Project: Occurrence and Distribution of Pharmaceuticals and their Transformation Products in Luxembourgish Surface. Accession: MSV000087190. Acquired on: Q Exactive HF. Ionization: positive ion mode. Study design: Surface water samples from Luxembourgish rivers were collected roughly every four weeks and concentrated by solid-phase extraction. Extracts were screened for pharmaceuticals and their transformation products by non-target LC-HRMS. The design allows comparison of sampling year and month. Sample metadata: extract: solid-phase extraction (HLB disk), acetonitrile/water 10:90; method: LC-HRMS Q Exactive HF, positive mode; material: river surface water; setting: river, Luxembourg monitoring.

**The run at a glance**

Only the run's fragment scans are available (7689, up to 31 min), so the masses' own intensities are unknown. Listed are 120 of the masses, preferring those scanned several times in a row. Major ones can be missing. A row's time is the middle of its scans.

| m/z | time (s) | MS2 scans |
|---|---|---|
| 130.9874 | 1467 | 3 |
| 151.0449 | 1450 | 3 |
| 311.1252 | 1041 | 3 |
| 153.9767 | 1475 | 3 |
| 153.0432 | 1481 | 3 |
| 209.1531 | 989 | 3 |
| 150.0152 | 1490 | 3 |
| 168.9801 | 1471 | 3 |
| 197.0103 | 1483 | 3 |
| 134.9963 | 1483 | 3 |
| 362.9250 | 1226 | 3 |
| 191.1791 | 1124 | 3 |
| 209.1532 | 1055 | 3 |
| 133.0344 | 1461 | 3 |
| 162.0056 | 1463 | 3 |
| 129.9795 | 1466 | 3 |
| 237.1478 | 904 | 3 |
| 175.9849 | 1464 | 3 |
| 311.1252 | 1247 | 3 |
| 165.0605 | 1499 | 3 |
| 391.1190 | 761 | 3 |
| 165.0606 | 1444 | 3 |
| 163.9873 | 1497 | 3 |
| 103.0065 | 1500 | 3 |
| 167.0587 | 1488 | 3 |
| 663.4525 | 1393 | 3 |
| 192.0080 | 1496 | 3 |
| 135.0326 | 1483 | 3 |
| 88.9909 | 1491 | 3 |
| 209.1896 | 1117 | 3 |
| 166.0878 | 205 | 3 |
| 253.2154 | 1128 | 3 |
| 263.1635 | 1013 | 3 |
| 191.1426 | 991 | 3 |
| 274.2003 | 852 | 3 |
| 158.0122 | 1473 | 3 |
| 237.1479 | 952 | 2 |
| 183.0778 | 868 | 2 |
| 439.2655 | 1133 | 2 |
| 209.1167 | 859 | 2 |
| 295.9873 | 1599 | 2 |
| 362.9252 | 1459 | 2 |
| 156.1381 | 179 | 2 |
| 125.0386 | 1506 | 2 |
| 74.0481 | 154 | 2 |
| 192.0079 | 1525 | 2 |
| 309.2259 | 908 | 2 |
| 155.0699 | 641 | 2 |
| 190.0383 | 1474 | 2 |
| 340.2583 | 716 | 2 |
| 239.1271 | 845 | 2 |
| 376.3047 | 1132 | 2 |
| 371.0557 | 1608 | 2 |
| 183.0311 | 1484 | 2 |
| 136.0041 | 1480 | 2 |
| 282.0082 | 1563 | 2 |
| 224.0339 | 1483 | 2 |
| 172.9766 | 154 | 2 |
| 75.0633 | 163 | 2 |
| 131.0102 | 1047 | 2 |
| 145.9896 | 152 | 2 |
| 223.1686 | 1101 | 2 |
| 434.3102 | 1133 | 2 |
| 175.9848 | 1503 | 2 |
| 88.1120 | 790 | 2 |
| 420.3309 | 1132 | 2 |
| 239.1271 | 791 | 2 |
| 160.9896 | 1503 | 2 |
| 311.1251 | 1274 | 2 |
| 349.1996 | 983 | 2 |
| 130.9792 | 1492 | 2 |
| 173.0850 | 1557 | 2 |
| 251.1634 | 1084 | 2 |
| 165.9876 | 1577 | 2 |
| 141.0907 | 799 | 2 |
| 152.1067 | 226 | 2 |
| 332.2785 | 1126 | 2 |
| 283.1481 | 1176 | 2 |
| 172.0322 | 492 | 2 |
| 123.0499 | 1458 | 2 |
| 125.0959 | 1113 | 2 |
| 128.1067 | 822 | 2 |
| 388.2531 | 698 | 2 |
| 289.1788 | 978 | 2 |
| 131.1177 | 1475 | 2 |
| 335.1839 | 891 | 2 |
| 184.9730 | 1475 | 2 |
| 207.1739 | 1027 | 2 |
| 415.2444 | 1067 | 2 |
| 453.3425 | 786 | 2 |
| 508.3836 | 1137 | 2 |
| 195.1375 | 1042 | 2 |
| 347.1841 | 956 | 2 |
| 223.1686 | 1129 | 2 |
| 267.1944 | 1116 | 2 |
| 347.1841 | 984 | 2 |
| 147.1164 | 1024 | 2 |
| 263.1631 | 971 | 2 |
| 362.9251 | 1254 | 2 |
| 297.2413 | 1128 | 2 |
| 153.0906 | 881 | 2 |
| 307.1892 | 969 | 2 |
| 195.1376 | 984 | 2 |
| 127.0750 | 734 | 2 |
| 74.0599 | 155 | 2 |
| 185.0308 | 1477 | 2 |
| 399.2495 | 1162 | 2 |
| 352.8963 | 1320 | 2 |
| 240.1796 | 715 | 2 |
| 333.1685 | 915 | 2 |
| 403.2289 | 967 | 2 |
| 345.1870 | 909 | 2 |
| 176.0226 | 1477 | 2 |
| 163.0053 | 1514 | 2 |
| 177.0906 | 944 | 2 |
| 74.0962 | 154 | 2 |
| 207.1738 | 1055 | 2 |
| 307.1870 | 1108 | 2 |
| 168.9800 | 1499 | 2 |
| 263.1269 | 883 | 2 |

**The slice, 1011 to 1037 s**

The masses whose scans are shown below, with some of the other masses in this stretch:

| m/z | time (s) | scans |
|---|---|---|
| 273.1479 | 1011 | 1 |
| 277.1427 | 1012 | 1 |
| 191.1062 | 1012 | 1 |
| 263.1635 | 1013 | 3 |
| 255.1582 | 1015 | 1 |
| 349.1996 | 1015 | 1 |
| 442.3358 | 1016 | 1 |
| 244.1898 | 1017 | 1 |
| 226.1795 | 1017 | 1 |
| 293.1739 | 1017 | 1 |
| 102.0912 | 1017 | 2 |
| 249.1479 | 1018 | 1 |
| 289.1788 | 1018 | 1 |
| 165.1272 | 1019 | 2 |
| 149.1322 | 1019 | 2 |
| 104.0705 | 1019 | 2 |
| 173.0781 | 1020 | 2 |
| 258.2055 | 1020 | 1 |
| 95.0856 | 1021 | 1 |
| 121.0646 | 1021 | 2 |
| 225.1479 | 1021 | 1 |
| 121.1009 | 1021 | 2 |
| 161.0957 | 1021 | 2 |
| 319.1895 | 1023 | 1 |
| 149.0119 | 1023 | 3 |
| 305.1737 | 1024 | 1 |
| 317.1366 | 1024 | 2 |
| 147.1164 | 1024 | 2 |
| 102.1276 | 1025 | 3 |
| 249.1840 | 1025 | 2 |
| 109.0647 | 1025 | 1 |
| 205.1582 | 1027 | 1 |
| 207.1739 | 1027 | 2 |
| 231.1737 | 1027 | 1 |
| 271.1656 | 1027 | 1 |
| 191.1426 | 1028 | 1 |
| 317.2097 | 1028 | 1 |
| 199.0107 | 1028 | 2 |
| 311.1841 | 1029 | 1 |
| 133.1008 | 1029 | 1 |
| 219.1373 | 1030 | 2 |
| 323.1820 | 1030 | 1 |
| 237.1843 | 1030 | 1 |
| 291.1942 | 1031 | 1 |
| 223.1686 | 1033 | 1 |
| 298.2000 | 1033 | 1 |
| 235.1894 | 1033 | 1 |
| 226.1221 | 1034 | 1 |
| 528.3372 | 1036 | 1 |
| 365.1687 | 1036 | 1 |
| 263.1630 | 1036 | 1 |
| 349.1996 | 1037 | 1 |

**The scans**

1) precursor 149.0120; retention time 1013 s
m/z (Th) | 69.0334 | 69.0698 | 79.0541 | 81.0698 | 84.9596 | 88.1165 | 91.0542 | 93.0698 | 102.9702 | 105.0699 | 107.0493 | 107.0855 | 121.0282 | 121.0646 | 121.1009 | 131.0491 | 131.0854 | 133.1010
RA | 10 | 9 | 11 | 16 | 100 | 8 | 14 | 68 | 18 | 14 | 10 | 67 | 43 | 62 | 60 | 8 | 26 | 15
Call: Neutral losses: C2H6O to 102.9702. By mass alone: 69.0334 C4H5O+.

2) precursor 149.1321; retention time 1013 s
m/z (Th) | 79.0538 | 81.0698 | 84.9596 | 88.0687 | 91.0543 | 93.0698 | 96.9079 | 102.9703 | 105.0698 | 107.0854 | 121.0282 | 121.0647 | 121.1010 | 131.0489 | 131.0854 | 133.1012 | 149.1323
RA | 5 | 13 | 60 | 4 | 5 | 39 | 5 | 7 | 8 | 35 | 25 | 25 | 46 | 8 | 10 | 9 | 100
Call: Composition C11H17+; not identified further.
Chance of each structure for C11H18O [M+H-H2O]+:
7% undeca-2,4,8-trien-6-ol, CC=CC=CC(O)CC=CCC
5% 3-[(1S)-4-methylcyclohex-3-en-1-yl]but-2-en-1-ol, CC1=CCC(C(C)=CCO)CC1
4% C=CC(C)=CCCC(C)(O)C=C (in silico)
84% something else
Annotated peaks:
m/z 79.0538 C6H7+ (loss of C5H10)
m/z 81.0698 C6H9+ (loss of C5H8)
m/z 91.0543 C7H7+ (loss of C4H10)
m/z 93.0698 C7H9+ (loss of C4H8)
m/z 105.0698 C8H9+ (loss of C3H8)
m/z 107.0854 C8H11+ (loss of C3H6)
m/z 121.1010 C9H13+ (loss of C2H4)
m/z 133.1012 C10H13+ (loss of CH4)
m/z 149.1323 precursor

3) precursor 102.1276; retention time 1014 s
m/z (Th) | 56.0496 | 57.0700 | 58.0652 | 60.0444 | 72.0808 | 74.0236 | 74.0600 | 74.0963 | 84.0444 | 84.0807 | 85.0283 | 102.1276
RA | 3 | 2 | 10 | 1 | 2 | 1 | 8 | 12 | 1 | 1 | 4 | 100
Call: [M+H]+ of C6H15N; best candidate, uncertain: Triethylamine, CCN(CC)CC. Class: Organonitrogen compounds.
Chance of each structure for C6H15N [M+H]+:
56% Triethylamine, CCN(CC)CC
44% something else
Annotated peaks:
m/z 57.0700 C4H9+ (loss of C2H7N)
m/z 58.0652 C3H8N+ (loss of C3H8)
m/z 72.0808 C4H10N+ (loss of C2H6)
m/z 74.0963 C4H12N+ (loss of C2H4)
m/z 102.1276 precursor

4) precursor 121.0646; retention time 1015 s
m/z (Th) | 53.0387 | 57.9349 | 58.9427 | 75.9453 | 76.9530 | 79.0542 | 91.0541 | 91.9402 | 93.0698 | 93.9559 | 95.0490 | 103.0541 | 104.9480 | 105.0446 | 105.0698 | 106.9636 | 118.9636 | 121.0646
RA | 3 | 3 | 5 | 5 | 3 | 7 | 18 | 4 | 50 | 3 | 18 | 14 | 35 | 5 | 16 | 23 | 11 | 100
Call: Composition C8H9O+; not identified further.
Annotated peaks:
m/z 53.0387 C4H5+ (loss of C4H4O)
m/z 79.0542 C6H7+ (loss of C2H2O)
m/z 91.0541 C7H7+ (loss of CH2O)
m/z 93.0698 C7H9+ (loss of CO)
m/z 95.0490 C6H7O+ (loss of C2H2)
m/z 103.0541 C8H7+ (loss of H2O)
m/z 121.0646 precursor

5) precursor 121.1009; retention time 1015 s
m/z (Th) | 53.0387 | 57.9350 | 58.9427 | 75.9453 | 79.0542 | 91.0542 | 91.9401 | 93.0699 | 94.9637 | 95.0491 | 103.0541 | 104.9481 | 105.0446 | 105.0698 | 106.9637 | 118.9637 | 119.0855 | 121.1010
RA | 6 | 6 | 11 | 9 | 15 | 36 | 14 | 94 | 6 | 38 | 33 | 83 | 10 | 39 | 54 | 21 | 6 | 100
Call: Composition C9H13+; not identified further.

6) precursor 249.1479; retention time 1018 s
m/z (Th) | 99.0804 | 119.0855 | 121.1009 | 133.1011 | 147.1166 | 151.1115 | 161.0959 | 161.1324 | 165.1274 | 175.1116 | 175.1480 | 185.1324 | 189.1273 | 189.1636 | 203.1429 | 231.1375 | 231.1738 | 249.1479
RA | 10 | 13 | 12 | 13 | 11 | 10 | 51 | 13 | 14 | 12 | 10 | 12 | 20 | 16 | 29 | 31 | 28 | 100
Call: Likely formula C15H20O3 ([M+H]+, ion C15H21O3+). Class: Prenol lipids.
Annotated peaks:
m/z 99.0804 C6H11O+
m/z 119.0855 C9H11+
m/z 121.1009 C9H13+
m/z 133.1011 C10H13+
m/z 147.1166 C11H15+
m/z 151.1115 C10H15O+ (loss of C5H6O2)
m/z 161.0959 C11H13O+ (loss of C4H8O2)
m/z 161.1324 C12H17+ (loss of C3H4O3)
m/z 165.1274 C11H17O+ (loss of C4H4O2)
m/z 175.1116 C12H15O+ (loss of C3H6O2)
m/z 175.1480 C13H19+ (loss of C2H2O3)
m/z 185.1324 C14H17+ (loss of CH2O2 + H2O)
m/z 189.1273 C13H17O+ (loss of C2H4O2)
m/z 203.1429 C14H19O+ (loss of CH2O2)
m/z 231.1375 C15H19O2+ (loss of H2O)
m/z 249.1479 precursor

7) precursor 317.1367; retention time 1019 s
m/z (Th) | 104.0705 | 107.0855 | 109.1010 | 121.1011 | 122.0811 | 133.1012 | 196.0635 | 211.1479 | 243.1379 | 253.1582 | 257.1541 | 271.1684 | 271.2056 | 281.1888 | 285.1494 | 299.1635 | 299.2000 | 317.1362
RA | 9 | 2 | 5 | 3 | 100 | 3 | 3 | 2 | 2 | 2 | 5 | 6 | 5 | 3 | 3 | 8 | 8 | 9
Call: Ion formula probably C16H22NaO5+. This ion alone may not settle the call. Some main peaks are unassigned, so the spectrum may be mixed.

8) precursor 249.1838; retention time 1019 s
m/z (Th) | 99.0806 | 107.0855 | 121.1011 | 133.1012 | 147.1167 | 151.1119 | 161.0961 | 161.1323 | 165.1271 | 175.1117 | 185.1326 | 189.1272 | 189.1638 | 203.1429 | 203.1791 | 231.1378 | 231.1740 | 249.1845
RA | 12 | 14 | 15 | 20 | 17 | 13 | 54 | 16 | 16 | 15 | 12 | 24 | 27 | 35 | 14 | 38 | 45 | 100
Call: Composition C16H25O2+; not identified further.
Annotated peaks:
m/z 99.0806 C6H11O+
m/z 107.0855 C8H11+
m/z 121.1011 C9H13+
m/z 133.1012 C10H13+
m/z 147.1167 C11H15+
m/z 151.1119 C10H15O+ (loss of C6H10O)
m/z 161.0961 C11H13O+ (loss of C5H12O)
m/z 161.1323 C12H17+ (loss of C4H8O2)
m/z 165.1271 C11H17O+ (loss of C5H8O)
m/z 175.1117 C12H15O+ (loss of C4H10O)
m/z 185.1326 C14H17+
m/z 189.1272 C13H17O+ (loss of C3H8O)
m/z 189.1638 C14H21+ (loss of C2H4O2)
m/z 203.1429 C14H19O+ (loss of C2H6O)
m/z 203.1791 C15H23+ (loss of CH2O2)
m/z 231.1740 C16H23O+ (loss of H2O)
m/z 249.1845 precursor

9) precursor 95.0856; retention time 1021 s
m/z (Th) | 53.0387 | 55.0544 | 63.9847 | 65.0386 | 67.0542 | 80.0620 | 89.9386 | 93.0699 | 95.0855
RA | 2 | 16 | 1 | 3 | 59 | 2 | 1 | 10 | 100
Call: Composition C7H11+; not identified further.
Annotated peaks:
m/z 55.0544 C4H7+ (loss of C3H4)
m/z 65.0386 C5H5+ (loss of C2H6)
m/z 67.0542 C5H7+ (loss of C2H4)
m/z 95.0855 precursor

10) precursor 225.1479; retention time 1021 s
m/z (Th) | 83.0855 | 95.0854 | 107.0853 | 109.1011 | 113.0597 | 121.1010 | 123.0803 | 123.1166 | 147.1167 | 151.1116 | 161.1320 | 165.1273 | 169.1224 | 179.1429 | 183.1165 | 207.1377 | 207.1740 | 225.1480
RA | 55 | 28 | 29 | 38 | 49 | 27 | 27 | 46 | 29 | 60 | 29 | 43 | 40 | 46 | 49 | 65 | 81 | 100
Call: Likely formula C13H20O3 ([M+H]+, ion C13H21O3+).
Chance of each structure for C13H20O3 [M+H]+:
16% Methyl jasmonate, CCC=CCC1C(=O)CCC1CC(=O)OC
4% 2-(3-oxo-2-pent-1-enylcyclopentyl)propanoic acid, CCCC=CC1C(=O)CCC1C(C)C(=O)O
3% CC12CCC3(OO1)C(C)(C)CC=CC3(C)O2
77% something else
Annotated peaks:
m/z 83.0855 C6H11+
m/z 95.0854 C7H11+
m/z 107.0853 C8H11+
m/z 109.1011 C8H13+
m/z 113.0597 C6H9O2+
m/z 121.1010 C9H13+
m/z 123.0803 C8H11O+
m/z 123.1166 C9H15+
m/z 147.1167 C11H15+ (loss of C2H6O3)
m/z 151.1116 C10H15O+ (loss of C3H6O2)
m/z 161.1320 C12H17+ (loss of CH2O2 + H2O)
m/z 165.1273 C11H17O+ (loss of C2H4O2)
m/z 169.1224 C10H17O2+ (loss of C3H4O)
m/z 179.1429 C12H19O+ (loss of CH2O2)
m/z 207.1377 C13H19O2+ (loss of H2O)
m/z 225.1480 precursor

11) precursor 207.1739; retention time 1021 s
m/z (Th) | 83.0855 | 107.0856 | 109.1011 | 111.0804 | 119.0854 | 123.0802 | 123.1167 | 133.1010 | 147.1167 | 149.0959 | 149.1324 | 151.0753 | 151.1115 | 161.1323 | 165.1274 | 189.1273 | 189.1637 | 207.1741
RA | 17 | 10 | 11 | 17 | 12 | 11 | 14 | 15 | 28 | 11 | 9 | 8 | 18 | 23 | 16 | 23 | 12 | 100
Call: Composition C14H23O+; not identified further.
Annotated peaks:
m/z 83.0855 C6H11+
m/z 107.0856 C8H11+
m/z 109.1011 C8H13+ (loss of C6H10O)
m/z 111.0804 C7H11O+ (loss of C7H12)
m/z 119.0854 C9H11+ (loss of C5H12O)
m/z 123.0802 C8H11O+ (loss of C6H12)
m/z 123.1167 C9H15+ (loss of C5H8O)
m/z 133.1010 C10H13+ (loss of C4H10O)
m/z 147.1167 C11H15+ (loss of C3H8O)
m/z 149.0959 C10H13O+ (loss of C4H10)
m/z 149.1324 C11H17+ (loss of C3H6O)
m/z 151.1115 C10H15O+ (loss of C4H8)
m/z 161.1323 C12H17+ (loss of C2H6O)
m/z 165.1274 C11H17O+ (loss of C3H6)
m/z 189.1637 C14H21+ (loss of H2O)
m/z 207.1741 precursor

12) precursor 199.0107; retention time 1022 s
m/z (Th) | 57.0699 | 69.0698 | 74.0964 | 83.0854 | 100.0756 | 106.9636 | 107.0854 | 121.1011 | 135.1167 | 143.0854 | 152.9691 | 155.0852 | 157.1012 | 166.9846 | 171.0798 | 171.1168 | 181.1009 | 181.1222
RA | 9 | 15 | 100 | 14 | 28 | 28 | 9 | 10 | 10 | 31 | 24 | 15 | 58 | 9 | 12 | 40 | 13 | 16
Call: Reads as nickel adduct ion (NiC4H13O5+). A better scan would help confirm this.

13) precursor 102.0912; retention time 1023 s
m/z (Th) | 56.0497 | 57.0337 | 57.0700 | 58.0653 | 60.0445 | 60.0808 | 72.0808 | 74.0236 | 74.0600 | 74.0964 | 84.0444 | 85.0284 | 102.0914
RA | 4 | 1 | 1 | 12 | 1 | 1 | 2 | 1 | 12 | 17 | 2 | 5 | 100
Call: Composition C5H12NO+; not identified further.
Annotated peaks:
m/z 56.0497 C3H6N+ (loss of C2H6O)
m/z 57.0337 C3H5O+ (loss of C2H7N)
m/z 57.0700 C4H9+ (loss of CH3NO)
m/z 58.0653 C3H8N+ (loss of C2H4O)
m/z 60.0445 C2H6NO+ (loss of C3H6)
m/z 60.0808 C3H10N+ (loss of C2H2O)
m/z 72.0808 C4H10N+ (loss of CH2O)
m/z 74.0600 C3H8NO+ (loss of C2H4)
m/z 74.0964 C4H12N+ (loss of CO)
m/z 102.0914 precursor

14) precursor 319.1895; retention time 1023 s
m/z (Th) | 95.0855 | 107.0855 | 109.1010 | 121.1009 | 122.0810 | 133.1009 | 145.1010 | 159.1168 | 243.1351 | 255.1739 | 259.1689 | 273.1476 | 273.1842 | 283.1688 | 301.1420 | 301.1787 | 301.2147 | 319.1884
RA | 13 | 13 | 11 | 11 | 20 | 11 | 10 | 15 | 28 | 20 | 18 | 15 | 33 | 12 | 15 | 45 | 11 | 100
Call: Composition C19H27O4+; not identified further.
Annotated peaks:
m/z 95.0855 C7H11+
m/z 107.0855 C8H11+
m/z 109.1010 C8H13+
m/z 121.1009 C9H13+
m/z 133.1009 C10H13+
m/z 145.1010 C11H13+
m/z 159.1168 C12H15+
m/z 255.1739 C18H23O+ (loss of CH2O2 + H2O)
m/z 259.1689 C17H23O2+ (loss of C2H4O2)
m/z 273.1476 C17H21O3+ (loss of C2H6O)
m/z 273.1842 C18H25O2+ (loss of CH2O2)
m/z 283.1688 C19H23O2+ (loss of 2 H2O)
m/z 301.1787 C19H25O3+ (loss of H2O)
m/z 319.1884 precursor

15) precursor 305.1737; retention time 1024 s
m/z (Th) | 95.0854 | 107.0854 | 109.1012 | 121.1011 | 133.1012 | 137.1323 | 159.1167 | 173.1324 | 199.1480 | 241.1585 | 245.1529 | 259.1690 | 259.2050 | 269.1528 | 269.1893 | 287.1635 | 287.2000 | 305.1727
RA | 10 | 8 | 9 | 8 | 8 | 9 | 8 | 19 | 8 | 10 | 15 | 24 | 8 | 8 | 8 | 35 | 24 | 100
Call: Neutral losses: H2O to 287.1635, CH2O2 to 259.1690, C2H4O2 to 245.1529, C5H8O4 to 173.1324. By mass alone: 173.1324 C13H17+, 159.1167 C12H15+, 137.1323 C10H17+, 133.1012 C10H13+, 121.1011 C9H13+, 109.1012 C8H13+, 107.0854 C8H11+, 95.0854 C7H11+.

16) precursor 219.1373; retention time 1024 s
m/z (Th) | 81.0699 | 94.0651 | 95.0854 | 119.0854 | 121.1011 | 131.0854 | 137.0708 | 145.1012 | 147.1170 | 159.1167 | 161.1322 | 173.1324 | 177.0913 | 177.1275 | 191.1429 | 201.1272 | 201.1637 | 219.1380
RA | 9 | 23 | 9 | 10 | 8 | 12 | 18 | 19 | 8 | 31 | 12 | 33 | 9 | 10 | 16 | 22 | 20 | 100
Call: Composition C14H19O2+; not identified further.
Annotated peaks:
m/z 81.0699 C6H9+
m/z 95.0854 C7H11+
m/z 119.0854 C9H11+
m/z 121.1011 C9H13+ (loss of C5H6O2)
m/z 131.0854 C10H11+ (loss of C4H8O2)
m/z 145.1012 C11H13+ (loss of C3H6O2)
m/z 147.1170 C11H15+ (loss of C3H4O2)
m/z 159.1167 C12H15+ (loss of C2H4O2)
m/z 161.1322 C12H17+ (loss of C2H2O2)
m/z 173.1324 C13H17+ (loss of CH2O2)
m/z 177.0913 C11H13O2+ (loss of C3H6)
m/z 177.1275 C12H17O+ (loss of C2H2O)
m/z 191.1429 C13H19O+ (loss of CO)
m/z 201.1272 C14H17O+ (loss of H2O)
m/z 219.1380 precursor

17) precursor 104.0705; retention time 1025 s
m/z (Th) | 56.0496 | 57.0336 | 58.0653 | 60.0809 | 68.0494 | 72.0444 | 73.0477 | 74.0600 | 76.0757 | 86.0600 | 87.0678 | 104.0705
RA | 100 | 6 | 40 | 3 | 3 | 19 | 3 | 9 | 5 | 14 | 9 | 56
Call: Composition C4H10NO2+; not identified further.
Annotated peaks:
m/z 56.0496 C3H6N+ (loss of CH4O2)
m/z 57.0336 C3H5O+ (loss of CH5NO)
m/z 58.0653 C3H8N+ (loss of CH2O2)
m/z 72.0444 C3H6NO+ (loss of CH4O)
m/z 74.0600 C3H8NO+ (loss of CH2O)
m/z 76.0757 C3H10NO+ (loss of CO)
m/z 86.0600 C4H8NO+ (loss of H2O)
m/z 104.0705 precursor

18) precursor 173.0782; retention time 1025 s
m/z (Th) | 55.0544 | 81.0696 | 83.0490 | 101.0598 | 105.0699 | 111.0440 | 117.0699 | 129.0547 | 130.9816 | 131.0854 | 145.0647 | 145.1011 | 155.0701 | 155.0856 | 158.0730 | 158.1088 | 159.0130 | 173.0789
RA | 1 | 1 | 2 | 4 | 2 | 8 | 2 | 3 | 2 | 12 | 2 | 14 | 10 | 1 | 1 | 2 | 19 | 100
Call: By mass alone: 129.0547 C6H9O3+, 101.0598 C5H9O2+.

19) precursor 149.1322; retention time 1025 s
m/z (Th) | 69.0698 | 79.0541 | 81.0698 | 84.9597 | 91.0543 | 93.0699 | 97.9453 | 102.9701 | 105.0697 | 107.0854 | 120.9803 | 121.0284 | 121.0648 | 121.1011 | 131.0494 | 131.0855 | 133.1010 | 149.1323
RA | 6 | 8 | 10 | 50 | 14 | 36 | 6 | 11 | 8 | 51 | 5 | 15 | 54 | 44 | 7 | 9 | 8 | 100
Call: Composition C11H17+; not identified further.
Chance of each structure for C11H18O [M+H-H2O]+:
7% undeca-2,4,8-trien-6-ol, CC=CC=CC(O)CC=CCC
5% 3-[(1S)-4-methylcyclohex-3-en-1-yl]but-2-en-1-ol, CC1=CCC(C(C)=CCO)CC1
4% C=CC(C)=CCCC(C)(O)C=C (in silico)
84% something else
Annotated peaks:
m/z 69.0698 C5H9+ (loss of C6H8)
m/z 79.0541 C6H7+ (loss of C5H10)
m/z 81.0698 C6H9+ (loss of C5H8)
m/z 91.0543 C7H7+ (loss of C4H10)
m/z 93.0699 C7H9+ (loss of C4H8)
m/z 105.0697 C8H9+ (loss of C3H8)
m/z 107.0854 C8H11+ (loss of C3H6)
m/z 121.1011 C9H13+ (loss of C2H4)
m/z 133.1010 C10H13+ (loss of CH4)
m/z 149.1323 precursor

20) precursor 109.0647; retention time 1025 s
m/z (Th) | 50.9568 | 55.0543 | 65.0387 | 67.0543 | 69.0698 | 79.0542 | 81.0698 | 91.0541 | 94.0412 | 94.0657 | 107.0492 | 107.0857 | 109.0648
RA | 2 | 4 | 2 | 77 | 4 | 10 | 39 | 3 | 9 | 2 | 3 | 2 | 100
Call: Composition C7H9O+; not identified further.
Annotated peaks:
m/z 55.0543 C4H7+ (loss of C3H2O)
m/z 67.0543 C5H7+ (loss of C2H2O)
m/z 79.0542 C6H7+ (loss of CH2O)
m/z 81.0698 C6H9+ (loss of CO)
m/z 94.0412 C6H6O+•
m/z 109.0648 precursor

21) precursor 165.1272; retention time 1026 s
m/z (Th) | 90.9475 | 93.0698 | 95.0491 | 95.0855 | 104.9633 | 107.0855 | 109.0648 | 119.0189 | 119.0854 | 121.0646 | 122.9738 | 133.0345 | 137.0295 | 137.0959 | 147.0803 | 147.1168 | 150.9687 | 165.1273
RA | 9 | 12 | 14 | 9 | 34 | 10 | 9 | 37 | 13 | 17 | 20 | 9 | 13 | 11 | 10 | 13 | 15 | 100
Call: Composition C11H17O+; not identified further.

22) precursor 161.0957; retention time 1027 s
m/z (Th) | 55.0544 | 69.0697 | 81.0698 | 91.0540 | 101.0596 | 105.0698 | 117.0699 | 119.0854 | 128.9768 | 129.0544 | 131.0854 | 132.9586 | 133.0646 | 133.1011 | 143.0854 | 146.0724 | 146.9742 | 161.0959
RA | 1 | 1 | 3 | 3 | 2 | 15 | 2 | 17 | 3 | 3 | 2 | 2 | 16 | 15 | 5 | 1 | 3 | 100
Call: Composition C11H13O+; not identified further.
Annotated peaks:
m/z 55.0544 C4H7+
m/z 69.0697 C5H9+ (loss of C6H4O)
m/z 81.0698 C6H9+ (loss of C5H4O)
m/z 91.0540 C7H7+ (loss of C4H6O)
m/z 105.0698 C8H9+ (loss of C3H4O)
m/z 117.0699 C9H9+ (loss of C2H4O)
m/z 119.0854 C9H11+ (loss of C2H2O)
m/z 131.0854 C10H11+ (loss of CH2O)
m/z 133.0646 C9H9O+ (loss of C2H4)
m/z 133.1011 C10H13+ (loss of CO)
m/z 143.0854 C11H11+ (loss of H2O)
m/z 161.0959 precursor

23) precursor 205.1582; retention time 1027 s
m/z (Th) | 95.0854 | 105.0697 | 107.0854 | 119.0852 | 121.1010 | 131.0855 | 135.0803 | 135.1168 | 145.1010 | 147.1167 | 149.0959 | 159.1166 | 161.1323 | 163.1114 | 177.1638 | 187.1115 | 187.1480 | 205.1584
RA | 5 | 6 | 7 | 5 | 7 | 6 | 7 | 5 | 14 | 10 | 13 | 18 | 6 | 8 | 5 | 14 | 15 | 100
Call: Composition C14H21O+; not identified further.
Annotated peaks:
m/z 95.0854 C7H11+
m/z 105.0697 C8H9+
m/z 107.0854 C8H11+ (loss of C6H10O)
m/z 119.0852 C9H11+ (loss of C5H10O)
m/z 121.1010 C9H13+ (loss of C5H8O)
m/z 131.0855 C10H11+ (loss of C4H10O)
m/z 135.0803 C9H11O+ (loss of C5H10)
m/z 135.1168 C10H15+ (loss of C4H6O)
m/z 145.1010 C11H13+ (loss of C3H8O)
m/z 147.1167 C11H15+ (loss of C3H6O)
m/z 149.0959 C10H13O+ (loss of C4H8)
m/z 159.1166 C12H15+ (loss of C2H6O)
m/z 161.1323 C12H17+ (loss of C2H4O)
m/z 163.1114 C11H15O+ (loss of C3H6)
m/z 177.1638 C13H21+ (loss of CO)
m/z 187.1480 C14H19+ (loss of H2O)
m/z 205.1584 precursor

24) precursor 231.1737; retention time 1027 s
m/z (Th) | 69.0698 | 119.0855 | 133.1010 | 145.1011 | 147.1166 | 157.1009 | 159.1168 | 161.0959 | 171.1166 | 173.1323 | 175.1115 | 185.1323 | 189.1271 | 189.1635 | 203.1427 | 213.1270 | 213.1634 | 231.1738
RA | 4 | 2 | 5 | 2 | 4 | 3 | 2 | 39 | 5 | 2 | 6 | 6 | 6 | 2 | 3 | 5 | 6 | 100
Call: Composition C16H23O+; not identified further.
Annotated peaks:
m/z 69.0698 C5H9+
m/z 119.0855 C9H11+
m/z 133.1010 C10H13+ (loss of C6H10O)
m/z 145.1011 C11H13+ (loss of C5H10O)
m/z 147.1166 C11H15+ (loss of C5H8O)
m/z 157.1009 C12H13+ (loss of C4H10O)
m/z 159.1168 C12H15+ (loss of C4H8O)
m/z 161.0959 C11H13O+ (loss of C5H10)
m/z 171.1166 C13H15+ (loss of C3H8O)
m/z 173.1323 C13H17+ (loss of C3H6O)
m/z 175.1115 C12H15O+ (loss of C4H8)
m/z 185.1323 C14H17+ (loss of C2H6O)
m/z 189.1271 C13H17O+ (loss of C3H6)
m/z 189.1635 C14H21+ (loss of C2H2O)
m/z 203.1427 C14H19O+ (loss of C2H4)
m/z 213.1634 C16H21+ (loss of H2O)
m/z 231.1738 precursor

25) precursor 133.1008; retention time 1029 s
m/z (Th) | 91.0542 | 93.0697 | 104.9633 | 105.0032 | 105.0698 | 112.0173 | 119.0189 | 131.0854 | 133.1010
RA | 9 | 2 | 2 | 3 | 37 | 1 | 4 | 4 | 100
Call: Composition C10H13+; not identified further.
Annotated peaks:
m/z 91.0542 C7H7+ (loss of C3H6)
m/z 93.0697 C7H9+ (loss of C3H4)
m/z 105.0698 C8H9+ (loss of C2H4)
m/z 133.1010 precursor

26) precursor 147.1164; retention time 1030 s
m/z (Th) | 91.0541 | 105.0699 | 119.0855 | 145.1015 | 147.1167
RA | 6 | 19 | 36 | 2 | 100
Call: Composition C11H15+; not identified further.
Annotated peaks:
m/z 91.0541 C7H7+ (loss of C4H8)
m/z 105.0699 C8H9+ (loss of C3H6)
m/z 119.0855 C9H11+ (loss of C2H4)
m/z 147.1167 precursor

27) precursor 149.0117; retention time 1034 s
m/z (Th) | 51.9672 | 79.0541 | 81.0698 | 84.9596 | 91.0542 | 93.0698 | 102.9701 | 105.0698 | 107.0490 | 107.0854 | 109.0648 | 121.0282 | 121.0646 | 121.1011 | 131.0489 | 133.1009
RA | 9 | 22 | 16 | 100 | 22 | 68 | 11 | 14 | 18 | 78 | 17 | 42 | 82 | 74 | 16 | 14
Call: Neutral losses: C2H6O to 102.9701.

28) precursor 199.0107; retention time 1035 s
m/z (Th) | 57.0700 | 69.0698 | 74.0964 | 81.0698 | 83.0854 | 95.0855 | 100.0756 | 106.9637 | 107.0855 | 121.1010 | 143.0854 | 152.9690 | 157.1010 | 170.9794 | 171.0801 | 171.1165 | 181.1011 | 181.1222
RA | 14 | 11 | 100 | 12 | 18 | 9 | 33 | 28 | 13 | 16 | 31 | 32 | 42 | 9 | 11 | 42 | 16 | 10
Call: Reads as nickel adduct ion (NiC4H13O5+). A better scan would help confirm this.

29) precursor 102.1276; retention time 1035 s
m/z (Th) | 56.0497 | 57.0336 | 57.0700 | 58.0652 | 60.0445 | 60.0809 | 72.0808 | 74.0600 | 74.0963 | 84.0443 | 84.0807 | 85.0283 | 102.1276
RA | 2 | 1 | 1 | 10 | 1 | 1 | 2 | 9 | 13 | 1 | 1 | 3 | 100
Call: [M+H]+ of C6H15N; best candidate, uncertain: Triethylamine, CCN(CC)CC. Class: Organonitrogen compounds.
Chance of each structure for C6H15N [M+H]+:
56% Triethylamine, CCN(CC)CC
44% something else
Annotated peaks:
m/z 57.0700 C4H9+ (loss of C2H7N)
m/z 58.0652 C3H8N+ (loss of C3H8)
m/z 60.0809 C3H10N+ (loss of C3H6)
m/z 72.0808 C4H10N+ (loss of C2H6)
m/z 74.0963 C4H12N+ (loss of C2H4)
m/z 102.1276 precursor

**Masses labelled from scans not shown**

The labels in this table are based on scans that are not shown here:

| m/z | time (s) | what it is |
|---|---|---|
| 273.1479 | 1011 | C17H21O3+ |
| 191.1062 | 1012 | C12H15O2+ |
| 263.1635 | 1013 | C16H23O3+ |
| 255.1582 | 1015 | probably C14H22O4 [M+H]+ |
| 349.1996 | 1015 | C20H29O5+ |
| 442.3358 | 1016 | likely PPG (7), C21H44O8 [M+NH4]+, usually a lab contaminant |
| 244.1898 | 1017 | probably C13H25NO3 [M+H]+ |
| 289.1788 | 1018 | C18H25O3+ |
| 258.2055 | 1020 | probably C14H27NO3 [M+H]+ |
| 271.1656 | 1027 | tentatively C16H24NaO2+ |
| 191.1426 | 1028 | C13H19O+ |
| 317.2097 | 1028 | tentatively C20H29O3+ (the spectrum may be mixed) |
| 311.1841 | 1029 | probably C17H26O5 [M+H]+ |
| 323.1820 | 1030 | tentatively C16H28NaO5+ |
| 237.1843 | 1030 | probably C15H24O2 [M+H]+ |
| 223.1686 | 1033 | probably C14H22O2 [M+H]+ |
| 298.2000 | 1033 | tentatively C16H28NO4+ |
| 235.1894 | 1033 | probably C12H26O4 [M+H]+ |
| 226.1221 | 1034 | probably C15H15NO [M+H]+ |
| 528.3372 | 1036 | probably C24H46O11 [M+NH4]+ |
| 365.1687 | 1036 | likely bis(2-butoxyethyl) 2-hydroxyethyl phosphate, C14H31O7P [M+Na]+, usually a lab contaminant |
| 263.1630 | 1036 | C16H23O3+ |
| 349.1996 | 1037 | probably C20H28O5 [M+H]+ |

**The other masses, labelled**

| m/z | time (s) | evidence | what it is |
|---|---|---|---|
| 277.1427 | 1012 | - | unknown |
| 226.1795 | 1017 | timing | probably [M+H-H2O]+ of the molecule that gives 244.1898 (C13H25NO3) |
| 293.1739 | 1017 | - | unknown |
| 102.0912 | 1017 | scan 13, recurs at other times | C5H12NO+ (perhaps background, or a peak's tail) |
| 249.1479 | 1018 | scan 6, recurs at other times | probably C15H20O3 [M+H]+ (perhaps background, or a peak's tail) |
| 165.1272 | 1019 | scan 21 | probably C11H17O+ |
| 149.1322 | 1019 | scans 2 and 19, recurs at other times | C11H17+ (perhaps background, or a peak's tail) |
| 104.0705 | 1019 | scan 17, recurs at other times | C4H10NO2+ (perhaps background, or a peak's tail) |
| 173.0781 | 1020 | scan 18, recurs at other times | unknown (perhaps background, or a peak's tail) |
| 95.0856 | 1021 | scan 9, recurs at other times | C7H11+ (perhaps background, or a peak's tail) |
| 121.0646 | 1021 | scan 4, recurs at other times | C8H9O+ (perhaps background, or a peak's tail) |
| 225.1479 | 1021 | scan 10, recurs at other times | probably C13H20O3 [M+H]+ (perhaps background, or a peak's tail) |
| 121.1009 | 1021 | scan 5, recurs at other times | probably C9H13+ (perhaps background, or a peak's tail) |
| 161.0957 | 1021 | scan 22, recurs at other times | C11H13O+ (perhaps background, or a peak's tail) |
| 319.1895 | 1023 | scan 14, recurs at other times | C19H27O4+ (perhaps background, or a peak's tail) |
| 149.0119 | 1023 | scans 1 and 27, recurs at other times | unknown (perhaps background, or a peak's tail) |
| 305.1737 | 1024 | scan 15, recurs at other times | unknown (perhaps background, or a peak's tail) |
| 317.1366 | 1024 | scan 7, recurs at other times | tentatively C16H22NaO5+ (the spectrum may be mixed) (perhaps background, or a peak's tail) |
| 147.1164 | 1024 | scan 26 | C11H15+ |
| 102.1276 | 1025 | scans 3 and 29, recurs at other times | tentatively Triethylamine, C6H15N [M+H]+, usually a lab contaminant (perhaps background, or a peak's tail) |
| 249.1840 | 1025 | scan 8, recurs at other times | C16H25O2+ (perhaps background, or a peak's tail) |
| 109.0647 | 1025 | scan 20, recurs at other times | C7H9O+ (perhaps background, or a peak's tail) |
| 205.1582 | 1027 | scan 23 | C14H21O+ |
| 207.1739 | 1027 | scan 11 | C14H23O+ |
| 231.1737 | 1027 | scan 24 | C16H23O+ |
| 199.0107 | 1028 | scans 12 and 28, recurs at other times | probably a nickel adduct ion (perhaps background, or a peak's tail) |
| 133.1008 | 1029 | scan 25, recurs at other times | C10H13+ (perhaps background, or a peak's tail) |
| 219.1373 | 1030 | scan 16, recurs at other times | C14H19O2+ (perhaps background, or a peak's tail) |
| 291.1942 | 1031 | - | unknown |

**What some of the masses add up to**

- At 1017 s, 2 masses probably come from one molecule, C13H25NO3: 244.1898 [M+H]+ and 226.1795 [M+H-H2O]+.